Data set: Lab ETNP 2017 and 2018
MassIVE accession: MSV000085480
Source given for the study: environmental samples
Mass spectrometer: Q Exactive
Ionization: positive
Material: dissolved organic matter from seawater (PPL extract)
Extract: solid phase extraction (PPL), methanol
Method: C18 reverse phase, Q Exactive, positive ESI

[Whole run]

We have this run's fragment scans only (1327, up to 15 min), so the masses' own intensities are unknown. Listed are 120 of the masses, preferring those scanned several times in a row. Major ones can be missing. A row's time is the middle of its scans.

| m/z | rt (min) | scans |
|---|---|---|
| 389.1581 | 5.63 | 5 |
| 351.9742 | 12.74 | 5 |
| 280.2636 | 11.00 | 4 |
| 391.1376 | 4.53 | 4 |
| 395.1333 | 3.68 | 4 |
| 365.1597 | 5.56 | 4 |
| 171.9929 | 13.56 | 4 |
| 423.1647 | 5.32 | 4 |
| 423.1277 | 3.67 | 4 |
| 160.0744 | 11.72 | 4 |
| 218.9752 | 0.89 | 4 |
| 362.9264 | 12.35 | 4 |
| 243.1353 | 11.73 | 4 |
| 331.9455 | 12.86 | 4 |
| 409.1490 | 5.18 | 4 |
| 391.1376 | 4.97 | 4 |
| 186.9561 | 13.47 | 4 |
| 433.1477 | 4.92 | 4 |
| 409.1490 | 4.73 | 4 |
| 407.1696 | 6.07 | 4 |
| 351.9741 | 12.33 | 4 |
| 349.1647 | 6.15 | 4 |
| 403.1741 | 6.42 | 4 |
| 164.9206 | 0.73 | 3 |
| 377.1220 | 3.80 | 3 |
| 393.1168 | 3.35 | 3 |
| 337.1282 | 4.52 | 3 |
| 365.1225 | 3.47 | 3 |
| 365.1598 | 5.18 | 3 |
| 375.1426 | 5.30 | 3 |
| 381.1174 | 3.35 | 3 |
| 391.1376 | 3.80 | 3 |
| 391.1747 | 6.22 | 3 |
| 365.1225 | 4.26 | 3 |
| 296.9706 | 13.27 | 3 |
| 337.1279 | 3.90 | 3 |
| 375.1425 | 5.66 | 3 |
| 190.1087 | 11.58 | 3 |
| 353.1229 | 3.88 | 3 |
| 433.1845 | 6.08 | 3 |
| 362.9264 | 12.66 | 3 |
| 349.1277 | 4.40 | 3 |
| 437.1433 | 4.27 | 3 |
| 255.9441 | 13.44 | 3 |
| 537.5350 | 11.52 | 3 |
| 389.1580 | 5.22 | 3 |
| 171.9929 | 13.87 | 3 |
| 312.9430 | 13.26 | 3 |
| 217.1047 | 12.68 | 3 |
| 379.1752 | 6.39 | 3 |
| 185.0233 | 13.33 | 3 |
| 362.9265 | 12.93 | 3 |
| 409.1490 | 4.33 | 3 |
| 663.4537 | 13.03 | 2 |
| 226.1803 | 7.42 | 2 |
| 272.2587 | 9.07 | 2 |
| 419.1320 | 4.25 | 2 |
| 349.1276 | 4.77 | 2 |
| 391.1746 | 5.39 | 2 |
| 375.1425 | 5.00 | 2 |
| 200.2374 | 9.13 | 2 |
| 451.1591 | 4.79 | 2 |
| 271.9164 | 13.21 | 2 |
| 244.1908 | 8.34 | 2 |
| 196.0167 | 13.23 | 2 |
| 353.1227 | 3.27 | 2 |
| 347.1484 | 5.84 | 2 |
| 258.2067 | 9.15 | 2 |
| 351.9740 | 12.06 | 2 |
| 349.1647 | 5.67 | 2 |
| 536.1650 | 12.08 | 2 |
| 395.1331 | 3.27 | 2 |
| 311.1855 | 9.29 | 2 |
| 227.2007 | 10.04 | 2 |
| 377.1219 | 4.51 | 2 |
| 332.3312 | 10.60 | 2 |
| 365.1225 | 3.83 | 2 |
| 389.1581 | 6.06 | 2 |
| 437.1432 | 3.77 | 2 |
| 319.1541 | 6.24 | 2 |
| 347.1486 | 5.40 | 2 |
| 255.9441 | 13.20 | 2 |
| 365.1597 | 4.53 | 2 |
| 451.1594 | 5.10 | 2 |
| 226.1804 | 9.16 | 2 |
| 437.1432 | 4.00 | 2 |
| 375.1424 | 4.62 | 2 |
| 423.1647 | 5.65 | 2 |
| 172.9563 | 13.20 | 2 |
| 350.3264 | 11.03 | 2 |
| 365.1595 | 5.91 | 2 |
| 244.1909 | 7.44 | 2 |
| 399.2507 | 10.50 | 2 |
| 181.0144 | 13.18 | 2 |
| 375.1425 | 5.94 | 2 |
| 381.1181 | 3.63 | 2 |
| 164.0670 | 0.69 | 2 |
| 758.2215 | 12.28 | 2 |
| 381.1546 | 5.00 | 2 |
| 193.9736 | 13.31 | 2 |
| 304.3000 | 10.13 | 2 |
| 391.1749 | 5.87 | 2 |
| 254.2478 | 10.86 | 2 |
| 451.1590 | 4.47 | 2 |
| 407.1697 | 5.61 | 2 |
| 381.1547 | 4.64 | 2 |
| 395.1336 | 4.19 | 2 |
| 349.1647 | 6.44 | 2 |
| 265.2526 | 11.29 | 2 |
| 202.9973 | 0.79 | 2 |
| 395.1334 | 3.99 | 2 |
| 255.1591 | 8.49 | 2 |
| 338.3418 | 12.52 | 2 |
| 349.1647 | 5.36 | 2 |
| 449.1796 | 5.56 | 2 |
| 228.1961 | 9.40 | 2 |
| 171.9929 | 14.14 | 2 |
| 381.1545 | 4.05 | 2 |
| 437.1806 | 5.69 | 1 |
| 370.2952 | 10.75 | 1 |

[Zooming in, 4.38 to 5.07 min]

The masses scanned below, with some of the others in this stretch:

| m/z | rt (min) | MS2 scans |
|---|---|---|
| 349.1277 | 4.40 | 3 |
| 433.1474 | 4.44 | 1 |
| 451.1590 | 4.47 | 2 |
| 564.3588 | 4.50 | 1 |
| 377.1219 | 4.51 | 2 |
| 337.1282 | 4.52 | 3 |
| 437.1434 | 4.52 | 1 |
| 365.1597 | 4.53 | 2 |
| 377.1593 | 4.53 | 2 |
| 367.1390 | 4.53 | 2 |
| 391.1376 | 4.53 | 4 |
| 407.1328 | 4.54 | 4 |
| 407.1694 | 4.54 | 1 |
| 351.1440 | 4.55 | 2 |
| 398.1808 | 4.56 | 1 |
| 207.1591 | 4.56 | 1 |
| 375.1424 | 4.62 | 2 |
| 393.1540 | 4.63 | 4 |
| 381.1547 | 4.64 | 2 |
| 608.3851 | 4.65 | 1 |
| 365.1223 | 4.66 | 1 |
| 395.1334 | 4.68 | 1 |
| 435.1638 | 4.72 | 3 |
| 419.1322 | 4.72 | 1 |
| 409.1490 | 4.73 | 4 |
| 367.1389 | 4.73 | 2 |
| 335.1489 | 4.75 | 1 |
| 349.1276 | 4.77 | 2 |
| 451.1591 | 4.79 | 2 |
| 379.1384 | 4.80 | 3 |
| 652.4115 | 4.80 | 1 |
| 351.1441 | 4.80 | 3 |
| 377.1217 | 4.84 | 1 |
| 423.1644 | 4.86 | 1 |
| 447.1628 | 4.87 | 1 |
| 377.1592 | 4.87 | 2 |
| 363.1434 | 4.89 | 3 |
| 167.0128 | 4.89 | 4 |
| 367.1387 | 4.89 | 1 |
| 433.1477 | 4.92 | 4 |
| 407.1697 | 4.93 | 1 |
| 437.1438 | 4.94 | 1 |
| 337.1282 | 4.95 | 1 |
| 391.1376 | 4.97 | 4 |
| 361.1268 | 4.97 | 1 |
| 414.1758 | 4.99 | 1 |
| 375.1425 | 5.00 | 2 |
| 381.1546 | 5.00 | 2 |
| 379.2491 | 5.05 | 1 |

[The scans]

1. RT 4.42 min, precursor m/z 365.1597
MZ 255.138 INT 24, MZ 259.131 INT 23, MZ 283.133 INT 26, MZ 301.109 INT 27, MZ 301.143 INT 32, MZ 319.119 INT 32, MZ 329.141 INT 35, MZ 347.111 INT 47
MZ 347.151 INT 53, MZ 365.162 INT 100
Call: C19H25O7+; most likely C19H24O7 as [M+H]+. No structure assigned. (p = 0.90).
Peak assignments: 255.138: C17H19O2+; 283.133: C18H19O3+; 301.143: C18H21O4+ (loss of CH2O2 + H2O); 365.162: precursor

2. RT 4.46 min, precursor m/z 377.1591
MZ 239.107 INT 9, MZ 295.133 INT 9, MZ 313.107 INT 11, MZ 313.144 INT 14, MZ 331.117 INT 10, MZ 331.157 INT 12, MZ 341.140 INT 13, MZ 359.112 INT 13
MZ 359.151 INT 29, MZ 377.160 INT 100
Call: C20H25O7+; most likely C20H24O7 as [M+H]+. No structure assigned. (p = 0.73).
Peak assignments: 239.107: C16H15O2+; 295.133: C19H19O3+; 313.107: C18H17O5+; 313.144: C19H21O4+ (loss of CH2O2 + H2O); 331.117: C18H19O6+ (loss of C2H6O); 377.160: precursor

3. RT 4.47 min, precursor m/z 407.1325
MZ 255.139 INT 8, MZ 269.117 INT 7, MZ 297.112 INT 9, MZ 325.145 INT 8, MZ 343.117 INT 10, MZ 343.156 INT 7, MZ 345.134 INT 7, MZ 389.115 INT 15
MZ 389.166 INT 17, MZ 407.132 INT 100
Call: Likely calcium adduct ion: CaC18H27N2O4S+. (p = 0.73)

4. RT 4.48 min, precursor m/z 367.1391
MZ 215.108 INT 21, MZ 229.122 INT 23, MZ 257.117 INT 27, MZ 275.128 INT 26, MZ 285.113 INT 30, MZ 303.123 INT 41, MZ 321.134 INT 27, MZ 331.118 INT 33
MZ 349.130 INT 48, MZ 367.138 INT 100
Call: C18H23O8+; most likely C18H22O8 as [M+H]+. No structure assigned. (p = 0.88).
Peak assignments: 229.122: C15H17O2+; 257.117: C16H17O3+; 275.128: C16H19O4+ (loss of C2H4O4); 285.113: C17H17O4+; 303.123: C17H19O5+ (loss of CH2O2 + H2O); 321.134: C17H21O6+ (loss of CH2O2); 331.118: C18H19O6+ (loss of 2 H2O); 349.130: C18H21O7+ (loss of H2O); 367.138: precursor

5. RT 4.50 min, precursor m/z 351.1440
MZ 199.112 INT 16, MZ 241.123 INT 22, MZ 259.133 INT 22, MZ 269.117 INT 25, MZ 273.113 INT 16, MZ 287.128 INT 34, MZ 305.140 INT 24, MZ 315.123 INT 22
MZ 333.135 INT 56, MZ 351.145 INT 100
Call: C18H23O7+; most likely C18H22O7 as [M+H]+. No structure assigned. (p = 0.86).
Peak assignments: 199.112: C14H15O+; 241.123: C16H17O2+; 259.133: C16H19O3+ (loss of C2H4O4); 269.117: C17H17O3+; 273.113: C16H17O4+ (loss of C2H6O3); 287.128: C17H19O4+ (loss of CH2O2 + H2O); 315.123: C18H19O5+ (loss of 2 H2O); 333.135: C18H21O6+ (loss of H2O); 351.145: precursor

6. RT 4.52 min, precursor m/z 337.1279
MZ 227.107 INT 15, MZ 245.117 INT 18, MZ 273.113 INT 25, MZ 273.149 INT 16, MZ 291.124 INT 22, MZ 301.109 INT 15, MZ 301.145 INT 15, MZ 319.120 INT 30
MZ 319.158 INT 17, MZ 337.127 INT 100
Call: The ion is C17H21O7+. (p = 0.98).
Peak assignments: 227.107: C15H15O2+; 245.117: C15H17O3+ (loss of C2H4O4); 273.113: C16H17O4+ (loss of CH2O2 + H2O); 291.124: C16H19O5+ (loss of CH2O2); 337.127: precursor

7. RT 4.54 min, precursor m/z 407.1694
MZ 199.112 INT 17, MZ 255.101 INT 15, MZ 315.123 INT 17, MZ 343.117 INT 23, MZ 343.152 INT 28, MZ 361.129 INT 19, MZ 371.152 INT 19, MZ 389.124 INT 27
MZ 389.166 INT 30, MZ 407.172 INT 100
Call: C21H27O8+; most likely C21H26O8 as [M+H]+. No structure assigned. This scan alone may not settle the call. (p = 0.85).
Peak assignments: 199.112: C14H15O+; 255.101: C16H15O3+; 315.123: C18H19O5+ (loss of C3H8O3); 343.117: C19H19O6+; 361.129: C19H21O7+ (loss of C2H6O); 407.172: precursor

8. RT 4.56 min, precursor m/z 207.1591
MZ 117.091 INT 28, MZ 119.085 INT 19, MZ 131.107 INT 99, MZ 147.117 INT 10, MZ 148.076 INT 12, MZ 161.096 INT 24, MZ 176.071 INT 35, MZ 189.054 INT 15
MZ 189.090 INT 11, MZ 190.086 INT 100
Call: C10H23O4+; most likely C10H22O4 as [M+H]+. No structure assigned.

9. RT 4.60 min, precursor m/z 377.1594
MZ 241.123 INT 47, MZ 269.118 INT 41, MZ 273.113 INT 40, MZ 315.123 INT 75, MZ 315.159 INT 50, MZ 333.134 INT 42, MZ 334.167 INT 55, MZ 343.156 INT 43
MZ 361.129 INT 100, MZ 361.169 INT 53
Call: The ion is C20H25O7+. (p = 0.96).
Peak assignments: 241.123: C16H17O2+; 269.118: C17H17O3+; 315.123: C18H19O5+ (loss of C2H6O2); 315.159: C19H23O4+ (loss of CH2O3); 333.134: C18H21O6+ (loss of C2H4O); 361.129: C19H21O7+ (loss of CH4)

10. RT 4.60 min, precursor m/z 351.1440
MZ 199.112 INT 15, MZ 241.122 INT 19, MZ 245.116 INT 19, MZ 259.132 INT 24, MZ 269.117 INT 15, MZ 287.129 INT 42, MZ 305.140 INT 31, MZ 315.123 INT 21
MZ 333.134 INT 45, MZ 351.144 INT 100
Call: C18H23O7+; most likely C18H22O7 as [M+H]+. No structure assigned. (p = 0.86).
Peak assignments: 199.112: C14H15O+; 241.122: C16H17O2+; 245.116: C15H17O3+; 259.132: C16H19O3+ (loss of C2H4O4); 269.117: C17H17O3+; 287.129: C17H19O4+ (loss of CH2O2 + H2O); 305.140: C17H21O5+ (loss of CH2O2); 315.123: C18H19O5+ (loss of 2 H2O); 333.134: C18H21O6+ (loss of H2O); 351.144: precursor

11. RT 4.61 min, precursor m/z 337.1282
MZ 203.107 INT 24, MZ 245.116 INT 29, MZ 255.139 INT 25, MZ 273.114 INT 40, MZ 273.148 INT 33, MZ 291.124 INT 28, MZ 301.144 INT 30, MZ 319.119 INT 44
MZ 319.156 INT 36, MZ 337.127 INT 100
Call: The ion is C17H21O7+. (p = 0.98).
Peak assignments: 203.107: C13H15O2+; 291.124: C16H19O5+ (loss of CH2O2); 319.119: C17H19O6+ (loss of H2O); 337.127: precursor

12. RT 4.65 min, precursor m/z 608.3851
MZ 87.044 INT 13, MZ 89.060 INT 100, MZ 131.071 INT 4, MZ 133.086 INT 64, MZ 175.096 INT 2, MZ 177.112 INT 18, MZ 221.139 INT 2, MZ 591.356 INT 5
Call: C26H54O14, [M+NH4]+: HO-PEG13-OH or an isomer (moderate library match). OCCOCCOCCOCCOCCOCCOCCOCCOCCOCCOCCOCCOCCO.
Peak assignments: 87.044: C4H7O2+; 89.060: C4H9O2+; 133.086: C6H13O3+; 177.112: C8H17O4+; 221.139: C10H21O5+

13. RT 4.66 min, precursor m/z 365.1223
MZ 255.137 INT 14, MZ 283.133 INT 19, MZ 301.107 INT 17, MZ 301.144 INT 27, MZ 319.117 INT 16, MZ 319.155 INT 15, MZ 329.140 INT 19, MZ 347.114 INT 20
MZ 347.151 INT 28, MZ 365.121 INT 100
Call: Precursor loses CH2O2 to 319.117, CH2O2 + H2O to 301.107.

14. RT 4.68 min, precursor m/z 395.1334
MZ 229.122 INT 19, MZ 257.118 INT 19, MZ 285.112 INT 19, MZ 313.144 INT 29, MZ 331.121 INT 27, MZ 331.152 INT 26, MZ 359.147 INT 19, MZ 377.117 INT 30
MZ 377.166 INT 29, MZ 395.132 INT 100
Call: C19H23O9+; most likely C19H22O9 as [M+H]+. No structure assigned. This scan alone may not settle the call. (p = 0.88).
Peak assignments: 229.122: C15H17O2+; 257.118: C16H17O3+; 285.112: C17H17O4+; 395.132: precursor

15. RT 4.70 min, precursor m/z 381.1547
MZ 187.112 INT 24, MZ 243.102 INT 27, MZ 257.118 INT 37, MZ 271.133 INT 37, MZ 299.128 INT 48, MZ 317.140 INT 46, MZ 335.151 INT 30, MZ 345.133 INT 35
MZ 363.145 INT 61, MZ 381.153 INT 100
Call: C19H25O8+; most likely C19H24O8 as [M+H]+. No structure assigned. (p = 0.97).
Peak assignments: 187.112: C13H15O+; 243.102: C15H15O3+; 257.118: C16H17O3+; 271.133: C17H19O3+; 299.128: C18H19O4+; 317.140: C18H21O5+ (loss of CH2O2 + H2O); 345.133: C19H21O6+ (loss of 2 H2O); 363.145: C19H23O7+ (loss of H2O); 381.153: precursor

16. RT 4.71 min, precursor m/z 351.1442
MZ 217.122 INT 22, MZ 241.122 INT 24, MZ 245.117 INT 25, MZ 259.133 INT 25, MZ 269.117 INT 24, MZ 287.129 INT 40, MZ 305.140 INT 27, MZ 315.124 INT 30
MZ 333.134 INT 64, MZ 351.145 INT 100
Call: C18H23O7+; most likely C18H22O7 as [M+H]+. No structure assigned. (p = 0.92).
Ranked candidates for C18H22O7 [M+H]+: CC(C)C1OC(=O)C2=C1C(O)C1OC(=O)C3(C)C(O)C4OC4C2(C)C13 (0.07); CC(O)C1OC(=O)C=C2C3(C)C(O)CCC4(C)C(=O)OC(C43)C3OC213 (0.07); CC1C(=O)OC2CC34C5CC(C(C)(C)C)C3C(=O)OC4(C(=O)O5)C21O (0.05); CCc1oc(=O)cc2c1CC1OC(=O)C3(C)C(O)C(O)C(O)C2(C)C13 (0.03); none of these (0.78)
Peak assignments: 217.122: C14H17O2+; 241.122: C16H17O2+; 245.117: C15H17O3+; 259.133: C16H19O3+ (loss of C2H4O4); 269.117: C17H17O3+; 287.129: C17H19O4+ (loss of CH2O2 + H2O); 315.124: C18H19O5+ (loss of 2 H2O); 333.134: C18H21O6+ (loss of H2O); 351.145: precursor

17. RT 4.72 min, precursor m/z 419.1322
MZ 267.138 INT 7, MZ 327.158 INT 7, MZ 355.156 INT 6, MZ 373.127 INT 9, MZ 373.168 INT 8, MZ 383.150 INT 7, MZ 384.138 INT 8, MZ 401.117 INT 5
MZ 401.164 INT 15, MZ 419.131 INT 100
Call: Precursor loses CH2O2 to 373.127.

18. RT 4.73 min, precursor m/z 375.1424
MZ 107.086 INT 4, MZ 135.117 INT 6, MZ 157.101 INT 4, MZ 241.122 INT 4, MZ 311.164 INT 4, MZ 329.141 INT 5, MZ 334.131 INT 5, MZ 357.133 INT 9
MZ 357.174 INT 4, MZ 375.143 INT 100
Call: Tentative composition C20H23O7+. This scan alone may not settle the call. (p = 0.70).
Peak assignments: 107.086: C8H11+; 135.117: C10H15+; 157.101: C12H13+; 241.122: C16H17O2+; 357.133: C20H21O6+ (loss of H2O); 375.143: precursor

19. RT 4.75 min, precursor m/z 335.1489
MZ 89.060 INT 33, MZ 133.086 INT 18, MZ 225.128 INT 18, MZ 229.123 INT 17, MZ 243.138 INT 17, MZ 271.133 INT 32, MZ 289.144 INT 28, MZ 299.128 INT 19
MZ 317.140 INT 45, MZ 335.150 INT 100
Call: C18H23O6+; most likely C18H22O6 as [M+H]+. No structure assigned. (p = 0.86).
Peak assignments: 89.060: C4H9O2+; 133.086: C6H13O3+; 225.128: C16H17O+; 229.123: C15H17O2+; 243.138: C16H19O2+ (loss of C2H4O4); 271.133: C17H19O3+ (loss of CH2O2 + H2O); 289.144: C17H21O4+ (loss of CH2O2); 299.128: C18H19O4+ (loss of 2 H2O); 335.150: precursor

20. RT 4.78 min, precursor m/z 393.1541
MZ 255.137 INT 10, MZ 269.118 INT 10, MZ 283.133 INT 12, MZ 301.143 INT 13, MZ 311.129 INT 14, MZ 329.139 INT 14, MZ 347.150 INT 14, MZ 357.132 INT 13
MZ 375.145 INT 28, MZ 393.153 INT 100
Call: C20H25O8+; most likely C20H24O8 as [M+H]+. No structure assigned. (p = 0.89).
Peak assignments: 269.118: C17H17O3+; 283.133: C18H19O3+; 301.143: C18H21O4+ (loss of C2H4O4); 311.129: C19H19O4+; 329.139: C19H21O5+ (loss of CH2O2 + H2O); 347.150: C19H23O6+ (loss of CH2O2); 375.145: C20H23O7+ (loss of H2O); 393.153: precursor

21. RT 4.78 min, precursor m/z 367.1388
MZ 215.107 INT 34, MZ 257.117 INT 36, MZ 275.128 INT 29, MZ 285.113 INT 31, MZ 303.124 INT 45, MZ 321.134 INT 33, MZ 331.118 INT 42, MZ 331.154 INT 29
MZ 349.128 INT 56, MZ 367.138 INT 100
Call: C18H23O8+; most likely C18H22O8 as [M+H]+. No structure assigned. (p = 0.88).
Peak assignments: 215.107: C14H15O2+; 257.117: C16H17O3+; 275.128: C16H19O4+ (loss of C2H4O4); 285.113: C17H17O4+; 303.124: C17H19O5+ (loss of CH2O2 + H2O); 321.134: C17H21O6+ (loss of CH2O2); 331.118: C18H19O6+ (loss of 2 H2O); 349.128: C18H21O7+ (loss of H2O); 367.138: precursor

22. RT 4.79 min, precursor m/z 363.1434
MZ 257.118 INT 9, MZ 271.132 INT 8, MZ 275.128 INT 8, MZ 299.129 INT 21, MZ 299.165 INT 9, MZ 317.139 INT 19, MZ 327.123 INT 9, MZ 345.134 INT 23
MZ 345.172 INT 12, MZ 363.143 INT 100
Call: The ion is C19H23O7+. Possibly formed in the source. (p = 0.99).
Peak assignments: 257.118: C16H17O3+; 275.128: C16H19O4+ (loss of C3H4O3); 299.129: C18H19O4+ (loss of CH2O2 + H2O); 317.139: C18H21O5+ (loss of CH2O2); 327.123: C19H19O5+ (loss of 2 H2O); 345.134: C19H21O6+ (loss of H2O); 363.143: precursor

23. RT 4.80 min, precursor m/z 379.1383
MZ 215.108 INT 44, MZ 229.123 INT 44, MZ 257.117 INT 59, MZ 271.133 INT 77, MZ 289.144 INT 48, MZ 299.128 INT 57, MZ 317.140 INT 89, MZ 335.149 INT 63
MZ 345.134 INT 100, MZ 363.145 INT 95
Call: Tentative composition C19H23O8+. (p = 0.75).
Peak assignments: 215.108: C14H15O2+; 229.123: C15H17O2+; 257.117: C16H17O3+; 271.133: C17H19O3+; 289.144: C17H21O4+ (loss of C2H2O4); 299.128: C18H19O4+ (loss of CH4O4); 335.149: C18H23O6+ (loss of CO2)

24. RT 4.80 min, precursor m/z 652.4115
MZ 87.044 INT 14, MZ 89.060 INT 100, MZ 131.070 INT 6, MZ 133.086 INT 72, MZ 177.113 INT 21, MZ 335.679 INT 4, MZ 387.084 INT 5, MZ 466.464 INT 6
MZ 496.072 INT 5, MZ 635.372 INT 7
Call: Level 3: C28H58O15 | [M+NH4]+ | HO-PEG14-OH or isomer | OCCOCCOCCOCCOCCOCCOCCOCCOCCOCCOCCOCCOCCOCCO.
Peak assignments: 87.044: C4H7O2+; 89.060: C4H9O2+; 131.070: C6H11O3+; 133.086: C6H13O3+; 177.113: C8H17O4+

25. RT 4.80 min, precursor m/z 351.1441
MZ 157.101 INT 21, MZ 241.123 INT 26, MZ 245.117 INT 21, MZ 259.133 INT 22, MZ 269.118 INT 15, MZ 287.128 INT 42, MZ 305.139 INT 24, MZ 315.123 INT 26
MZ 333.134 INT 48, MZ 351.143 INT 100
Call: C18H23O7+; most likely C18H22O7 as [M+H]+. No structure assigned. (p = 0.88).
Peak assignments: 157.101: C12H13+; 241.123: C16H17O2+; 245.117: C15H17O3+; 259.133: C16H19O3+ (loss of C2H4O4); 269.118: C17H17O3+; 287.128: C17H19O4+ (loss of CH2O2 + H2O); 305.139: C17H21O5+ (loss of CH2O2); 315.123: C18H19O5+ (loss of 2 H2O); 333.134: C18H21O6+ (loss of H2O); 351.143: precursor

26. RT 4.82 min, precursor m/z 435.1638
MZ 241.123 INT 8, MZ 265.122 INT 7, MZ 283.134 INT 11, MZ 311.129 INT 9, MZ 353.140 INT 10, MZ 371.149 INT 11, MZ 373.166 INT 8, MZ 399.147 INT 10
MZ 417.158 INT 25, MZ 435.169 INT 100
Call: Precursor loses CH2O2 + H2O to 371.149.

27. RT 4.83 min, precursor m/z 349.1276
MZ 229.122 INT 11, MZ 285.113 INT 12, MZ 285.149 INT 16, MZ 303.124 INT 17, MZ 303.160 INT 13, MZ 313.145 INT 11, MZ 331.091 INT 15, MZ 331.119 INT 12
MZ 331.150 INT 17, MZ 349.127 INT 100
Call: C18H21O7+; most likely C18H20O7 as [M+H]+. No structure assigned. (p = 0.78).
Peak assignments: 229.122: C15H17O2+; 349.127: precursor

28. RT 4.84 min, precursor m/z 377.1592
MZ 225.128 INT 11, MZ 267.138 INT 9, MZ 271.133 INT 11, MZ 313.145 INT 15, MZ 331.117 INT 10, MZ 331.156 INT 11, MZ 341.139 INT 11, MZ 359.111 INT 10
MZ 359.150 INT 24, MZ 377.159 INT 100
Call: The ion is C20H25O7+. (p = 1.00).
Peak assignments: 225.128: C16H17O+; 267.138: C18H19O2+; 271.133: C17H19O3+; 313.145: C19H21O4+ (loss of CH2O2 + H2O); 331.117: C18H19O6+ (loss of C2H6O); 341.139: C20H21O5+ (loss of 2 H2O); 359.150: C20H23O6+ (loss of H2O); 377.159: precursor

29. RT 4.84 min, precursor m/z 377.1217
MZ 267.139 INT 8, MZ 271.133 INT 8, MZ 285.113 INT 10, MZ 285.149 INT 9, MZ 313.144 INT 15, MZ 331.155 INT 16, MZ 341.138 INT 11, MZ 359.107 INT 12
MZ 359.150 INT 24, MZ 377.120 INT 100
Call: Tentative composition C17H22NaO8+. This ion alone may not settle the call.

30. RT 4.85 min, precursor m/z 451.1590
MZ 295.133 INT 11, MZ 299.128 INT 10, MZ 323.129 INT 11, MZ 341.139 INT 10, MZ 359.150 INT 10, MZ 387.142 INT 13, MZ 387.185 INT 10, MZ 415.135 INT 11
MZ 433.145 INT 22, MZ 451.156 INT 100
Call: Precursor loses CH2O2 + H2O to 387.142.

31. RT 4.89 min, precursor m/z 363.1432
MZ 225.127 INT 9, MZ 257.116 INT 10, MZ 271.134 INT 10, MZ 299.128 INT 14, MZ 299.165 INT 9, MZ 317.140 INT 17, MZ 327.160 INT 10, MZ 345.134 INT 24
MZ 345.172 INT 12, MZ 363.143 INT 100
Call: C19H23O7+; most likely C19H22O7 as [M+H]+. No structure assigned. (p = 0.88).
Peak assignments: 225.127: C16H17O+; 271.134: C17H19O3+ (loss of C2H4O4); 299.128: C18H19O4+ (loss of CH2O2 + H2O); 345.134: C19H21O6+ (loss of H2O); 363.143: precursor

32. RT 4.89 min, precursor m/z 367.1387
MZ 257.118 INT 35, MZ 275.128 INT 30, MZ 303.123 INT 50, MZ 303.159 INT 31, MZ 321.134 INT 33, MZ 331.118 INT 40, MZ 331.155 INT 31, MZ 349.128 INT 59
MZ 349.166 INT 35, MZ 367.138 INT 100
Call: C18H23O8+; most likely C18H22O8 as [M+H]+. No structure assigned. (p = 0.89).
Peak assignments: 257.118: C16H17O3+; 275.128: C16H19O4+ (loss of C2H4O4); 303.123: C17H19O5+ (loss of CH2O2 + H2O); 321.134: C17H21O6+ (loss of CH2O2); 331.118: C18H19O6+ (loss of 2 H2O); 349.128: C18H21O7+ (loss of H2O); 367.138: precursor

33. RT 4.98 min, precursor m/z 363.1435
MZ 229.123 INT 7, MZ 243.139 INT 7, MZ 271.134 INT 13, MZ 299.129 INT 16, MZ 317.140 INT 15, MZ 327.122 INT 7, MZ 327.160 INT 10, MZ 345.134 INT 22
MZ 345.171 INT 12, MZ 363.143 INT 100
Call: The ion is C19H23O7+. (p = 0.99).
Peak assignments: 229.123: C15H17O2+; 243.139: C16H19O2+; 271.134: C17H19O3+ (loss of C2H4O4); 299.129: C18H19O4+ (loss of CH2O2 + H2O); 317.140: C18H21O5+ (loss of CH2O2); 327.122: C19H19O5+ (loss of 2 H2O); 345.134: C19H21O6+ (loss of H2O); 363.143: precursor

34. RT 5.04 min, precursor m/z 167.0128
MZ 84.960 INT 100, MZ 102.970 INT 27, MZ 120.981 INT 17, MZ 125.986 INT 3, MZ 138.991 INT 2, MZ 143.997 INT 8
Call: Likely inorganic or metal-containing ion. (p = 0.80)

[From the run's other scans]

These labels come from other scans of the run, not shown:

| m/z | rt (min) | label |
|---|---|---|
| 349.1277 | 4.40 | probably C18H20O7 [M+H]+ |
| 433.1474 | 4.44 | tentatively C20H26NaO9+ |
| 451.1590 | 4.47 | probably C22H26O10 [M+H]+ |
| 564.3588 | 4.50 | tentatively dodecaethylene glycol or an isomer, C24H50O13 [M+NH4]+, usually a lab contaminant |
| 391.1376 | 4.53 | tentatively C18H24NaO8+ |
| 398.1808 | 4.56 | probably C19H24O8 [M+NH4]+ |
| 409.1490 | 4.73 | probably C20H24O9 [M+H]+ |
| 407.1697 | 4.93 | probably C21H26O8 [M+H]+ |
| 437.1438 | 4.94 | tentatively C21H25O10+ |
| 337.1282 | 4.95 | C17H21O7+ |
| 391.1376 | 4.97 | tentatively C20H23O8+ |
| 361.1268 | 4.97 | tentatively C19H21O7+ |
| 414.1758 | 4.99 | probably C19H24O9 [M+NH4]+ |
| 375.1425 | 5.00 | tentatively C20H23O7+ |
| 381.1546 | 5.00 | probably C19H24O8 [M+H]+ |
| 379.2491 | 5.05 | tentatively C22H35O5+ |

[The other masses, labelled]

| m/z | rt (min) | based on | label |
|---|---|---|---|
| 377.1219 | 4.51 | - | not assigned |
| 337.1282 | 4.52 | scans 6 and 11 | C17H21O7+ |
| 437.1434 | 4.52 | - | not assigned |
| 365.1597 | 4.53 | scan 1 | probably C19H24O7 [M+H]+ |
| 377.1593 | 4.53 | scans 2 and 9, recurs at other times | probably C20H24O7 [M+H]+ (perhaps background, or a peak's tail) |
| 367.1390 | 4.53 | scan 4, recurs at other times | probably C18H22O8 [M+H]+ (perhaps background, or a peak's tail) |
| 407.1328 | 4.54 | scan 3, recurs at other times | probably a calcium adduct ion (perhaps background, or a peak's tail) |
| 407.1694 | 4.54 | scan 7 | probably C21H26O8 [M+H]+ |
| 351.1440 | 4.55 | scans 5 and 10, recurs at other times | probably C18H22O7 [M+H]+ (perhaps background, or a peak's tail) |
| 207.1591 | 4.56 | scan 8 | probably C10H22O4 [M+H]+ |
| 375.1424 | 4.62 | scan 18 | tentatively C20H23O7+ |
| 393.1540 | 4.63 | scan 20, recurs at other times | probably C20H24O8 [M+H]+ (perhaps background, or a peak's tail) |
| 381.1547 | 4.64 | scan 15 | probably C19H24O8 [M+H]+ |
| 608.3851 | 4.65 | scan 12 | tentatively HO-PEG13-OH or an isomer, C26H54O14 [M+NH4]+, usually a lab contaminant |
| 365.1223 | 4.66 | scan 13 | not assigned |
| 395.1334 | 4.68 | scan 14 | probably C19H22O9 [M+H]+ |
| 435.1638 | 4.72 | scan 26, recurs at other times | not assigned (perhaps background, or a peak's tail) |
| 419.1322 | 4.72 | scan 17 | not assigned |
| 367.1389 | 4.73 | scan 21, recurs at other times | probably C18H22O8 [M+H]+ (perhaps background, or a peak's tail) |
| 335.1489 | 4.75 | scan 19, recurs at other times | probably C18H22O6 [M+H]+ (perhaps background, or a peak's tail) |
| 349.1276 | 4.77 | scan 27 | probably C18H20O7 [M+H]+ |
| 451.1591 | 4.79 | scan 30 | not assigned |
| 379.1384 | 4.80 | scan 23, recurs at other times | tentatively C19H23O8+ (perhaps background, or a peak's tail) |
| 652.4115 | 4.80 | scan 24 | tentatively HO-PEG14-OH or an isomer, C28H58O15 [M+NH4]+, usually a lab contaminant |
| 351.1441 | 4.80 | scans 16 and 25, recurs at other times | probably C18H22O7 [M+H]+ (perhaps background, or a peak's tail) |
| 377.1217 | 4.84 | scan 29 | tentatively C17H22NaO8+ |
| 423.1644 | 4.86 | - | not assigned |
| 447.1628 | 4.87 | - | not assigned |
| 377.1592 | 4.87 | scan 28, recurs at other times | C20H25O7+ (perhaps background, or a peak's tail) |
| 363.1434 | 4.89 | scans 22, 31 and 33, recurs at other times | probably C19H22O7 [M+H]+ (perhaps background, or a peak's tail) |
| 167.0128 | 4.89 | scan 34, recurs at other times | probably an inorganic or metal-containing ion (perhaps background, or a peak's tail) |
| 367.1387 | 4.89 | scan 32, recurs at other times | probably C18H22O8 [M+H]+ (perhaps background, or a peak's tail) |
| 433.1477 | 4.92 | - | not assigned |